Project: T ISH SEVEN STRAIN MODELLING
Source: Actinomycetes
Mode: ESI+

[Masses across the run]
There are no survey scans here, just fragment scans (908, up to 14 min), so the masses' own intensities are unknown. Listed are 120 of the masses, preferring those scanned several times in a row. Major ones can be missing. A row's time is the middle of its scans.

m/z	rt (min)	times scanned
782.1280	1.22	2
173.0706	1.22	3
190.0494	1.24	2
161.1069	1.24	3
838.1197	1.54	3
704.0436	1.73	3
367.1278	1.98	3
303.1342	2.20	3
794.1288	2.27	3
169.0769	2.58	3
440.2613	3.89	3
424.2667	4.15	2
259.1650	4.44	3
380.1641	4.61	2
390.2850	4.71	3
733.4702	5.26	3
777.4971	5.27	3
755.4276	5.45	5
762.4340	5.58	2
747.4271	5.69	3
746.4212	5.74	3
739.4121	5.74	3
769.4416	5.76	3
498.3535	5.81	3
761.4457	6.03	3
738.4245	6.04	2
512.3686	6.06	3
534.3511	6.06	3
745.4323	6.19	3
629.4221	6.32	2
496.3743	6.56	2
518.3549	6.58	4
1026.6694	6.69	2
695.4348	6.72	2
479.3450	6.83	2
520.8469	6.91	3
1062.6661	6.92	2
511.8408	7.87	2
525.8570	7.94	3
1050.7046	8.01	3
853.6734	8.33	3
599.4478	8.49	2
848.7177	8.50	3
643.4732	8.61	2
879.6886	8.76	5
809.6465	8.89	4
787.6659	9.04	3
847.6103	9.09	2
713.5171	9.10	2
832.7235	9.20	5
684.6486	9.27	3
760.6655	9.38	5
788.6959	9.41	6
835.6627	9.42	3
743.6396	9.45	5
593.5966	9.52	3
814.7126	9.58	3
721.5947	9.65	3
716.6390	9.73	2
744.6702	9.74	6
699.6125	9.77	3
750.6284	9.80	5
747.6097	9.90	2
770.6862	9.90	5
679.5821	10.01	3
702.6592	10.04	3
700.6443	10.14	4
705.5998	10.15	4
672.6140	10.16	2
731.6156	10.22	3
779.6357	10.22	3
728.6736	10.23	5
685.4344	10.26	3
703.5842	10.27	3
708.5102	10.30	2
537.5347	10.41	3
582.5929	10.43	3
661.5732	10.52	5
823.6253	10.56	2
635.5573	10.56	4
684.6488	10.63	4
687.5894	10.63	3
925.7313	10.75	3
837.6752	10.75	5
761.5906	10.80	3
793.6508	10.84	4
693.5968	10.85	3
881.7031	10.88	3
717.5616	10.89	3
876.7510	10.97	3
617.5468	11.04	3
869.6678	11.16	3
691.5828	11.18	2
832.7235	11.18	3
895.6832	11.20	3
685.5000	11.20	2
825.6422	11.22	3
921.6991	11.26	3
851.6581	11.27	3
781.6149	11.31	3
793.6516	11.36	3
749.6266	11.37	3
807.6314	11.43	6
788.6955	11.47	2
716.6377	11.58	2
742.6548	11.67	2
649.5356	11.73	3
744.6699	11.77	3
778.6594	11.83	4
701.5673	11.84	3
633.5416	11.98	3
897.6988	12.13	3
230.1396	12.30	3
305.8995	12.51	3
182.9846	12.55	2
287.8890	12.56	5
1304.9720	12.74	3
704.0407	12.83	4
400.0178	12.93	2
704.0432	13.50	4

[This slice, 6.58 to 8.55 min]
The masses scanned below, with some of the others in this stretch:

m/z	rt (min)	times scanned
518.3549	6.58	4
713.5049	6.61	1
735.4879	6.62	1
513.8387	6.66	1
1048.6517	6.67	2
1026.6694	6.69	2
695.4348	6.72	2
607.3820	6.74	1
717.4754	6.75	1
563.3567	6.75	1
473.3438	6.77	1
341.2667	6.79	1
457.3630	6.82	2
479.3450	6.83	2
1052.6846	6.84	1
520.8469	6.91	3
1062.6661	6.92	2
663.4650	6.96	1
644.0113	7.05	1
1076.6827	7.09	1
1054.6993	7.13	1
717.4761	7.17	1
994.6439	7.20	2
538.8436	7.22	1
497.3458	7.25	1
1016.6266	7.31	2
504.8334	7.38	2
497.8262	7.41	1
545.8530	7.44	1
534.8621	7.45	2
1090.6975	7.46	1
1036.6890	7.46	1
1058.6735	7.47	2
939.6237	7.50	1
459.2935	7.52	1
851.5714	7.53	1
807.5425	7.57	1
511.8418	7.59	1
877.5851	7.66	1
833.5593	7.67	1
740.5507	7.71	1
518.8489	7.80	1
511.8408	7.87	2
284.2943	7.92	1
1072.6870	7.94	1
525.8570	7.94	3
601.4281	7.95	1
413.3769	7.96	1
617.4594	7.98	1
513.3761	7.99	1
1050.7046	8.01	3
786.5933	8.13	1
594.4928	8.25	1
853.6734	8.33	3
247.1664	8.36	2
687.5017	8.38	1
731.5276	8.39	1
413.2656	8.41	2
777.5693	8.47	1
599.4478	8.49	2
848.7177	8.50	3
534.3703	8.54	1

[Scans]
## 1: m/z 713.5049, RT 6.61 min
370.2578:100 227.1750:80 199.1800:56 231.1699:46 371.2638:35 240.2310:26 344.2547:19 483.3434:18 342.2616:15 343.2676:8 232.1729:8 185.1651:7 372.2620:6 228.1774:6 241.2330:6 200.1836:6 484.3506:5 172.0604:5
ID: Best ion formula, uncertain: C37H69N4O9+.
Possible structures for C37H68N4O9 [M+H]+ (probability):
Gageotetrin C, CCC(C)CC(C)CCCCC(O)CC(=O)NC(CCC(=O)O)C(=O)NC(CC(C)C)C(=O)NC(CC(C)C)C(=O)NC(CC(C)C)C(=O)O, p=0.15
other, p=0.85
Fragment ions:
172.0604 C7H10NO4+
185.1651 C10H21N2O+
199.1800 C11H23N2O+
227.1750 C12H23N2O2+
231.1699 C11H23N2O3+
240.2310 C15H30NO+
342.2616 C19H36NO4+
343.2676 C17H35N4O3+
370.2578 C20H36NO5+
483.3434 C26H47N2O6+

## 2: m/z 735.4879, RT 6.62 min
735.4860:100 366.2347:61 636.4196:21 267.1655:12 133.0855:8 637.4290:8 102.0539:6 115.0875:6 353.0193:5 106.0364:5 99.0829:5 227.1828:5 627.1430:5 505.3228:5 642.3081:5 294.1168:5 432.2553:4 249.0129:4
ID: Best ion formula, uncertain: C37H68N4NaO9+. Another ion of the same compound would help confirm this.
Fragment ions:
102.0539 C4H8NO2+
106.0364 C3H5N3Na+
115.0875 C5H11N2O+
227.1828 C9H24N4NaO+
735.4860 C37H68N4NaO9+ (precursor)

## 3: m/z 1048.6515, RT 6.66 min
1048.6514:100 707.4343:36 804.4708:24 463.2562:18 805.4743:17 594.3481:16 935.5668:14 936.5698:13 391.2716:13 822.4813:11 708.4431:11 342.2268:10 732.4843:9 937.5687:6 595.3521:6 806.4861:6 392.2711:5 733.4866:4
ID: [M+Na]+ of C51H91N7O14; a weak lead is CC(C)CCCCCCCC(O)CC(=O)NC(CCC(=O)O)C(=O)NC(CC(C)C)C(=O)NC(CC(C)C)C(=O)NC(C(=O)NC(CC(=O)O)C(=O)NC(CC(C)C)C(=O)NC(CC(C)C)C(=O)O)C(C)C or something close to it. Likely class: Carboxylic acids and derivatives. Another ion of the same compound would help confirm this.

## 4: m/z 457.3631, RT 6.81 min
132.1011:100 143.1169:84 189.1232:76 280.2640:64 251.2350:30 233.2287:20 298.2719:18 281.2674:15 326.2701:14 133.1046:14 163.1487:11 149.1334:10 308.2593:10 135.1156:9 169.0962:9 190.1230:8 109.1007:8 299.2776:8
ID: C25H49N2O5+; most likely C25H48N2O5 as [M+H]+. No structure assigned. Likely class: Carboxylic acids and derivatives.
Fragment ions:
109.1007 C8H13+
132.1011 C6H14NO2+
135.1156 C10H15+
143.1169 C7H15N2O+
149.1334 C11H17+
163.1487 C12H19+
169.0962 C8H13N2O2+
189.1232 C8H17N2O3+
190.1230 C12H16NO+
251.2350 C17H31O+
280.2640 C18H34NO+
298.2719 C18H36NO2+
308.2593 C19H34NO2+
326.2701 C19H36NO3+

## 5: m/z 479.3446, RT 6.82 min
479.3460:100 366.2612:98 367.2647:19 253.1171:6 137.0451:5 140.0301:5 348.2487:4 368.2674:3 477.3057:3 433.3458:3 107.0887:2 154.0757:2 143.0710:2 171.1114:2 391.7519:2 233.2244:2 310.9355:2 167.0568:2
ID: Appears at about the same time as scan 4, and the two masses fit one molecule, C25H48N2O5, as [M+H]+ there and [M+Na]+ here. The ion is then C25H48N2NaO5+.
Fragment ions:
137.0451 C4H9O5+
140.0301 C4H7NNaO3+
479.3460 C25H48N2NaO5+ (precursor)

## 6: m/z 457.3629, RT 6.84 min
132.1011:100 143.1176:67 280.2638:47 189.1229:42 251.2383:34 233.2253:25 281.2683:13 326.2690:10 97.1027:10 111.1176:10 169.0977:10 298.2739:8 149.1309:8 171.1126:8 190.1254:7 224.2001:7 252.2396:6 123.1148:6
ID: C25H49N2O5+; most likely C25H48N2O5 as [M+H]+. No structure assigned. Likely class: Carboxylic acids and derivatives.
Fragment ions:
111.1176 C8H15+
132.1011 C6H14NO2+
143.1176 C7H15N2O+
149.1309 C11H17+
169.0977 C8H13N2O2+
171.1126 C8H15N2O2+
189.1229 C8H17N2O3+
224.2001 C14H26NO+
233.2253 C17H29+
251.2383 C17H31O+
280.2638 C18H34NO+
298.2739 C18H36NO2+
326.2690 C19H36NO3+

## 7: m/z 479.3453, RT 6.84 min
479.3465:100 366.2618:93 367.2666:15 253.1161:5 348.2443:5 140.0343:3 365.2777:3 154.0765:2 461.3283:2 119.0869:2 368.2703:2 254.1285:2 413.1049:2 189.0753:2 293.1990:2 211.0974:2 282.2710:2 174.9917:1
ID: Comes out with scan 4, and the two masses fit one molecule, C25H48N2O5, as [M+H]+ there and [M+Na]+ here. That would make the ion C25H48N2NaO5+.

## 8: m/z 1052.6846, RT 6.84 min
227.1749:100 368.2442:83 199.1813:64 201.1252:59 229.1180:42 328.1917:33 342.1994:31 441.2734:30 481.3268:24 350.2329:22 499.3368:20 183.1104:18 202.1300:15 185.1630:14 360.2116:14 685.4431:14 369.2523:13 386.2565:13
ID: Best ion formula, uncertain: C53H94N7O14+.
Fragment ions:
199.1813 C11H23N2O+
227.1749 C12H23N2O2+
369.2523 C23H33N2O2+

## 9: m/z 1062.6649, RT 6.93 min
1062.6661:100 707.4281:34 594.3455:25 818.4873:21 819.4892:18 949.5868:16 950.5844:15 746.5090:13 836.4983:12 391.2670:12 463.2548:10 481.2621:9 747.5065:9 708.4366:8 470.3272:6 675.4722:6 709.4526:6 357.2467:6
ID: Best ion formula, uncertain: C52H93N7NaO14+.

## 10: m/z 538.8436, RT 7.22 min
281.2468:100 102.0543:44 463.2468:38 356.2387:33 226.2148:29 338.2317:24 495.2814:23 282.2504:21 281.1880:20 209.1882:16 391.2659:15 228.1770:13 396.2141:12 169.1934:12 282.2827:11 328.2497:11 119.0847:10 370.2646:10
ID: Small ions: 169.1934 C12H25+, 102.0543 C4H8NO2+.

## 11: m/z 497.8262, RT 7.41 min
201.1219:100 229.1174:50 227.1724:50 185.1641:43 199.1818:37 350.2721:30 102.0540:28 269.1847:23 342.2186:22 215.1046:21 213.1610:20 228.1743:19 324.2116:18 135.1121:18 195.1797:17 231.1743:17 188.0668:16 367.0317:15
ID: Small ions: 102.0540 C4H8NO2+.

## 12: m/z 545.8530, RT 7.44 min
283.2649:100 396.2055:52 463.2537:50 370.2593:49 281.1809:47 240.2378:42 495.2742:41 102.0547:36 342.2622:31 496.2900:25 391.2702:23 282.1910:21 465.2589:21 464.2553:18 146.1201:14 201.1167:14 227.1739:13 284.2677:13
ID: Small ions: 102.0547 C4H8NO2+.

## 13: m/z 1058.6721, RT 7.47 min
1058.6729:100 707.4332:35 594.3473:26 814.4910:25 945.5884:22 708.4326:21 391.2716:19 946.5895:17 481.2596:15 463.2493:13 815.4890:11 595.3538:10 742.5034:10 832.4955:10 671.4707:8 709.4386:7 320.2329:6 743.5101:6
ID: C53H93N7NaO13+; most likely C53H93N7O13 as [M+Na]+. No structure assigned. Likely class: Peptidomimetics.

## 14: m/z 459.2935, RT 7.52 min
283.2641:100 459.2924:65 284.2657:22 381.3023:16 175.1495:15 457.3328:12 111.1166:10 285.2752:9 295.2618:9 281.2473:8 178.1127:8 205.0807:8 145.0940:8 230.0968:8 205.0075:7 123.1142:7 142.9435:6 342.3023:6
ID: Best ion formula, uncertain: C24H43O8+.
Fragment ions:
111.1166 C8H15+
281.2473 C18H33O2+
283.2641 C18H35O2+
295.2618 C19H35O2+
459.2924 C24H43O8+ (precursor)

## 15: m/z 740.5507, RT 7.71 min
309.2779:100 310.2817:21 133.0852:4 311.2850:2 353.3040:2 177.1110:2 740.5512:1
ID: C38H78NO12+; most likely C38H74O12 as [M+NH4]+. No structure assigned. Likely class: Fatty Acyls.
Possible structures for C38H74O12 [M+NH4]+ (probability):
CCCCCCCCC=CCCCCCCCC(=O)OCCOCCOCCOCCOCCOCCOCCOCCOCCOCCO (in silico), p=0.22
other, p=0.78
Fragment ions:
309.2779 C20H37O2+
740.5512 C38H78NO12+ (precursor)

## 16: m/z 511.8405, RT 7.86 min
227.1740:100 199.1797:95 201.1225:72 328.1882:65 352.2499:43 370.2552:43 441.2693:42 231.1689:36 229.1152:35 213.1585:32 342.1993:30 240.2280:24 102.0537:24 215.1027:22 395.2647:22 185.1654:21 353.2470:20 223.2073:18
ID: Small ions: 102.0537 C4H8NO2+.

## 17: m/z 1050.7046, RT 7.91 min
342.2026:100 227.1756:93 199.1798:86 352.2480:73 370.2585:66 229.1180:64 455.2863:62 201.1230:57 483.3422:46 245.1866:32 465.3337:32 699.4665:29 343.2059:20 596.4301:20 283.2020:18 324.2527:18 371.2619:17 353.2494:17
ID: C54H96N7O13+; most likely C54H95N7O13 as [M+H]+. No structure assigned.
Fragment ions:
199.1798 C11H23N2O+
201.1230 C9H17N2O3+
227.1756 C12H23N2O2+
245.1866 C12H25N2O3+
283.2020 C15H27N2O3+
324.2527 C19H34NO3+

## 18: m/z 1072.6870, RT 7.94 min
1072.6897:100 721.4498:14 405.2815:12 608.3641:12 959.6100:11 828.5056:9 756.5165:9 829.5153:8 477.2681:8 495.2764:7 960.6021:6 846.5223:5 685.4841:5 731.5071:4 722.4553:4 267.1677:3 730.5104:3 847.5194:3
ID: Comes out with scan 17, and the two masses fit one molecule, C54H95N7O13, as [M+H]+ there and [M+Na]+ here. [M+Na]+ of C54H95N7O13; a weak lead is CC(C)CCCCCCCCCCC1CC(O)=NC(CCC(=O)O)C(O)=NC(CC(C)C)C(O)=NC(CC(C)C)C(O)=NC(CC(C)C)C(O)=NC(CC(=O)O)C(O)=NC(CC(C)C)C(O)=NC(C(C)C)C(=O)O1 or something close to it. Likely class: Peptidomimetics.

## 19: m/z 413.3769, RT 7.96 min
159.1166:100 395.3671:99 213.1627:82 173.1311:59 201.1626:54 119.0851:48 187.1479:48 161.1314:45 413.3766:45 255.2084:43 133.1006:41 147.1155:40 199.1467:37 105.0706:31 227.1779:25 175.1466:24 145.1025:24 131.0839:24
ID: Ion formula C29H49O+; adduct and structure open. Likely class: Steroids and steroid derivatives.
Fragment ions:
105.0706 C8H9+
119.0851 C9H11+
131.0839 C10H11+
133.1006 C10H13+
147.1155 C11H15+
159.1166 C12H15+
161.1314 C12H17+
173.1311 C13H17+
175.1466 C13H19+
187.1479 C14H19+
199.1467 C15H19+
201.1626 C15H21+
213.1627 C16H21+
227.1779 C17H23+
255.2084 C19H27+
395.3671 C29H47+ (H2O lost)
413.3766 C29H49O+ (precursor)

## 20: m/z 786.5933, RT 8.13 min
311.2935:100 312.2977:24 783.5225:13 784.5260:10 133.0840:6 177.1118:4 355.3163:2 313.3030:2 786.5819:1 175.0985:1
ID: C40H84NO13+; most likely C40H80O13 as [M+NH4]+. No structure assigned.
Possible structures for C40H80O13 [M+NH4]+ (probability):
CCCCCCCCCCCCCCCCCC(=O)OCCOCCOCCOCCOCCOCCOCCOCCOCCOCCOCCO, p=0.44
other, p=0.56
Fragment ions:
177.1118 C8H17O4+
311.2935 C20H39O2+

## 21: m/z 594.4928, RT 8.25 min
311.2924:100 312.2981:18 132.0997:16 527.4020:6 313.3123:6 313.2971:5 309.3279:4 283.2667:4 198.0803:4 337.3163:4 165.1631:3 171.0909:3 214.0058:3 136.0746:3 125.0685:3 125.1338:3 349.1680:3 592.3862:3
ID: Best ion formula, uncertain: C32H68NO8+.
Fragment ions:
311.2924 C20H39O2+

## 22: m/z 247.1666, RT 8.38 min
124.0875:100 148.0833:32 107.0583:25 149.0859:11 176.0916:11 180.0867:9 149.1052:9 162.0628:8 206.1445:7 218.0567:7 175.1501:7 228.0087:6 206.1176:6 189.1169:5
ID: Best ion formula, uncertain: C12H19N6+. A better scan would help confirm this.
Fragment ions:
124.0875 C6H10N3+
176.0916 C8H10N5+ (C4H9N lost)

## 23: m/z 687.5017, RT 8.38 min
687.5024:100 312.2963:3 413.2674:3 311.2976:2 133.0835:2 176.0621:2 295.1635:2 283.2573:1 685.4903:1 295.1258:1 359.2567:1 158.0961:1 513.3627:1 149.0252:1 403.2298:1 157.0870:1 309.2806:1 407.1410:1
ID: Small ions: 158.0961 C11H12N+.

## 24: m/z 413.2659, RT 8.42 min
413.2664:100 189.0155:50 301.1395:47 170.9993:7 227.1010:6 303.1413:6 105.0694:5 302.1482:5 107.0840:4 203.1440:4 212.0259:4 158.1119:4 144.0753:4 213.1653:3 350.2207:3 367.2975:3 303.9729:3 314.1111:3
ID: [M+Na]+ of C24H38O4; a weak lead is Dioctyl Phthalate, CCCCCCCCOC(=O)c1ccccc1C(=O)OCCCCCCCC or something close to it. Likely class: Benzene and substituted derivatives.
Possible structures for C24H38O4 [M+Na]+ (probability):
Dioctyl Phthalate, CCCCCCCCOC(=O)c1ccccc1C(=O)OCCCCCCCC, p=0.34
Diisooctyl phthalate, CC(C)CCCCCOC(=O)c1ccccc1C(=O)OCCCCCC(C)C, p=0.26
CCCCCCC(C)OC(=O)c1ccccc1C(=O)OC(C)CCCCCC, p=0.06
bis(2-methylheptyl) benzene-1,2-dicarboxylate, CCCCCC(C)COC(=O)c1ccccc1C(=O)OCC(C)CCCCC, p=0.03
other, p=0.31
Fragment ions:
105.0694 C8H9+
189.0155 C8H6NaO4+
203.1440 C14H19O+
301.1395 C16H22NaO4+
413.2664 C24H38NaO4+ (precursor)

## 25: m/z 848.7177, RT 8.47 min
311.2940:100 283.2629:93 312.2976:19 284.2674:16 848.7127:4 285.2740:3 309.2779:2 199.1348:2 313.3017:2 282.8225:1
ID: Likely CCCCCCCCCCCCCCCCCC(=O)OCCOCCOCCOCCOCCOCCOCCOC(=O)CCCCCCCCCCCCCCC or a close isomer (C48H94O10, [M+NH4]+). Likely class: Glycerolipids.
Fragment ions:
283.2629 C18H35O2+
311.2940 C20H39O2+
848.7127 C48H98NO10+ (precursor)

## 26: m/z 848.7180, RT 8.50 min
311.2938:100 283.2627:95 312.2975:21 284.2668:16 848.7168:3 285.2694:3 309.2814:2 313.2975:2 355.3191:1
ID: Likely CCCCCCCCCCCCCCCCCC(=O)OCCOCCOCCOCCOCCOCCOCCOC(=O)CCCCCCCCCCCCCCC or a close isomer (C48H94O10, [M+NH4]+). Likely class: Glycerolipids.
Fragment ions:
283.2627 C18H35O2+
311.2938 C20H39O2+
848.7168 C48H98NO10+ (precursor)

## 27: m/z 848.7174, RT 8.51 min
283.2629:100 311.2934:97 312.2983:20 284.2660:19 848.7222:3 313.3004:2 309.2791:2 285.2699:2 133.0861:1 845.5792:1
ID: Likely CCCCCCCCCCCCCCCCCC(=O)OCCOCCOCCOCCOCCOCCOCCOC(=O)CCCCCCCCCCCCCCC or a close isomer (C48H94O10, [M+NH4]+). Likely class: Glycerolipids.
Fragment ions:
283.2629 C18H35O2+
311.2934 C20H39O2+
848.7222 C48H98NO10+ (precursor)

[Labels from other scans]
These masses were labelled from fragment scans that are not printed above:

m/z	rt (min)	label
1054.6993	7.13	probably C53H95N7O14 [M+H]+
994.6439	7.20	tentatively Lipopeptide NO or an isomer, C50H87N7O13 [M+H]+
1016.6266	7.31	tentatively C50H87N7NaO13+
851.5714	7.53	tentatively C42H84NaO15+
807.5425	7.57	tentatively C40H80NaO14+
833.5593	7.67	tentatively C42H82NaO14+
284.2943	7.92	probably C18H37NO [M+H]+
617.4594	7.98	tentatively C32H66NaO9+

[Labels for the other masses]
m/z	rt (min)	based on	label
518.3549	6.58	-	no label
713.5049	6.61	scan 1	tentatively C37H69N4O9+
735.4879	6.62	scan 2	tentatively C37H68N4NaO9+
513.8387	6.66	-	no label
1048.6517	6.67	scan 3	tentatively CC(C)CCCCCCCC(O)CC(=O)NC(CCC(=O)O)C(=O)NC(CC(C)C)C(=O)NC(CC(C)C)C(=O)NC(C(=O)NC(CC(=O)O)C(=O)NC(CC(C)C)C(=O)NC(CC(C)C)C(=O)O)C(C)C or an isomer, C51H91N7O14 [M+Na]+
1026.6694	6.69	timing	probably [M+H]+ of the molecule that gives 1048.6517 (C51H91N7O14)
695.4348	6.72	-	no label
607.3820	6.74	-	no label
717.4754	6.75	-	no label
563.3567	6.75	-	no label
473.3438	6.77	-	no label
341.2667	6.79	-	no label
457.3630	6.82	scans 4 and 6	probably C25H48N2O5 [M+H]+
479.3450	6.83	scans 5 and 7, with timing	probably [M+Na]+ of the molecule that gives 457.3630 (C25H48N2O5)
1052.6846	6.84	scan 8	tentatively C53H94N7O14+
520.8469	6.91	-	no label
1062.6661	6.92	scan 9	tentatively C52H93N7NaO14+
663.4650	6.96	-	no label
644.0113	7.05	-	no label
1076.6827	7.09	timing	probably [M+Na]+ of the molecule that gives 1054.6993 (C53H95N7O14)
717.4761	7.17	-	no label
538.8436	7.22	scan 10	no label
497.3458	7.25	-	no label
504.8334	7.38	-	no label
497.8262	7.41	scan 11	no label
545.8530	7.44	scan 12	no label
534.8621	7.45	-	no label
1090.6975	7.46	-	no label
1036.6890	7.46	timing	probably [M+H]+ of the molecule that gives 1058.6735 (C53H93N7O13)
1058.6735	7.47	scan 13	probably C53H93N7O13 [M+Na]+
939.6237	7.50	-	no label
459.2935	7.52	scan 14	tentatively C24H43O8+
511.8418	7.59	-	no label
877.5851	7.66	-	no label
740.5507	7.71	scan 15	probably C38H74O12 [M+NH4]+
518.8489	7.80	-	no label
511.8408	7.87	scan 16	no label
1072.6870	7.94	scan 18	tentatively CC(C)CCCCCCCCCCC1CC(O)=NC(CCC(=O)O)C(O)=NC(CC(C)C)C(O)=NC(CC(C)C)C(O)=NC(CC(C)C)C(O)=NC(CC(=O)O)C(O)=NC(CC(C)C)C(O)=NC(C(C)C)C(=O)O1 or an isomer, C54H95N7O13 [M+Na]+
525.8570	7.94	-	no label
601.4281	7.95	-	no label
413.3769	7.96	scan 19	C29H49O+
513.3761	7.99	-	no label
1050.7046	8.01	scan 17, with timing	probably [M+H]+ of the molecule that gives 1072.6870 (C54H95N7O13)
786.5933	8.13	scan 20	probably C40H80O13 [M+NH4]+
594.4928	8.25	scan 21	tentatively C32H68NO8+
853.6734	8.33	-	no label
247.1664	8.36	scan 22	tentatively C12H19N6+
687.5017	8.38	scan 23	no label
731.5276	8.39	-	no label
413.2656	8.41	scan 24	tentatively Dioctyl Phthalate or an isomer, C24H38O4 [M+Na]+, usually a lab contaminant
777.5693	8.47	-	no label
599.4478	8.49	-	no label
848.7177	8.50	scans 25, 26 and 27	likely CCCCCCCCCCCCCCCCCC(=O)OCCOCCOCCOCCOCCOCCOCCOC(=O)CCCCCCCCCCCCCCC or an isomer, C48H94O10 [M+NH4]+, usually a lab contaminant
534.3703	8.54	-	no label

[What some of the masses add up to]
- At 6.67 min, 2 masses probably come from one molecule, tentatively CC(C)CCCCCCCC(O)CC(=O)NC(CCC(=O)O)C(=O)NC(CC(C)C)C(=O)NC(CC(C)C)C(=O)NC(C(=O)NC(CC(=O)O)C(=O)NC(CC(C)C)C(=O)NC(CC(C)C)C(=O)O)C(C)C or an isomer (C51H91N7O14): 1048.6517 [M+Na]+ and 1026.6694 [M+H]+.
- At 6.82 min, 2 masses probably come from one molecule, C25H48N2O5: 457.3630 [M+H]+ and 479.3450 [M+Na]+.
- At 7.13 min, 2 masses probably come from one molecule, C53H95N7O14: 1054.6993 [M+H]+ and 1076.6827 [M+Na]+.
- At 7.47 min, 2 masses probably come from one molecule, C53H93N7O13: 1058.6735 [M+Na]+ and 1036.6890 [M+H]+.
- At 7.94 min, 2 masses probably come from one molecule, tentatively CC(C)CCCCCCCCCCC1CC(O)=NC(CCC(=O)O)C(O)=NC(CC(C)C)C(O)=NC(CC(C)C)C(O)=NC(CC(C)C)C(O)=NC(CC(=O)O)C(O)=NC(CC(C)C)C(O)=NC(C(C)C)C(=O)O1 or an isomer (C54H95N7O13): 1072.6870 [M+Na]+ and 1050.7046 [M+H]+.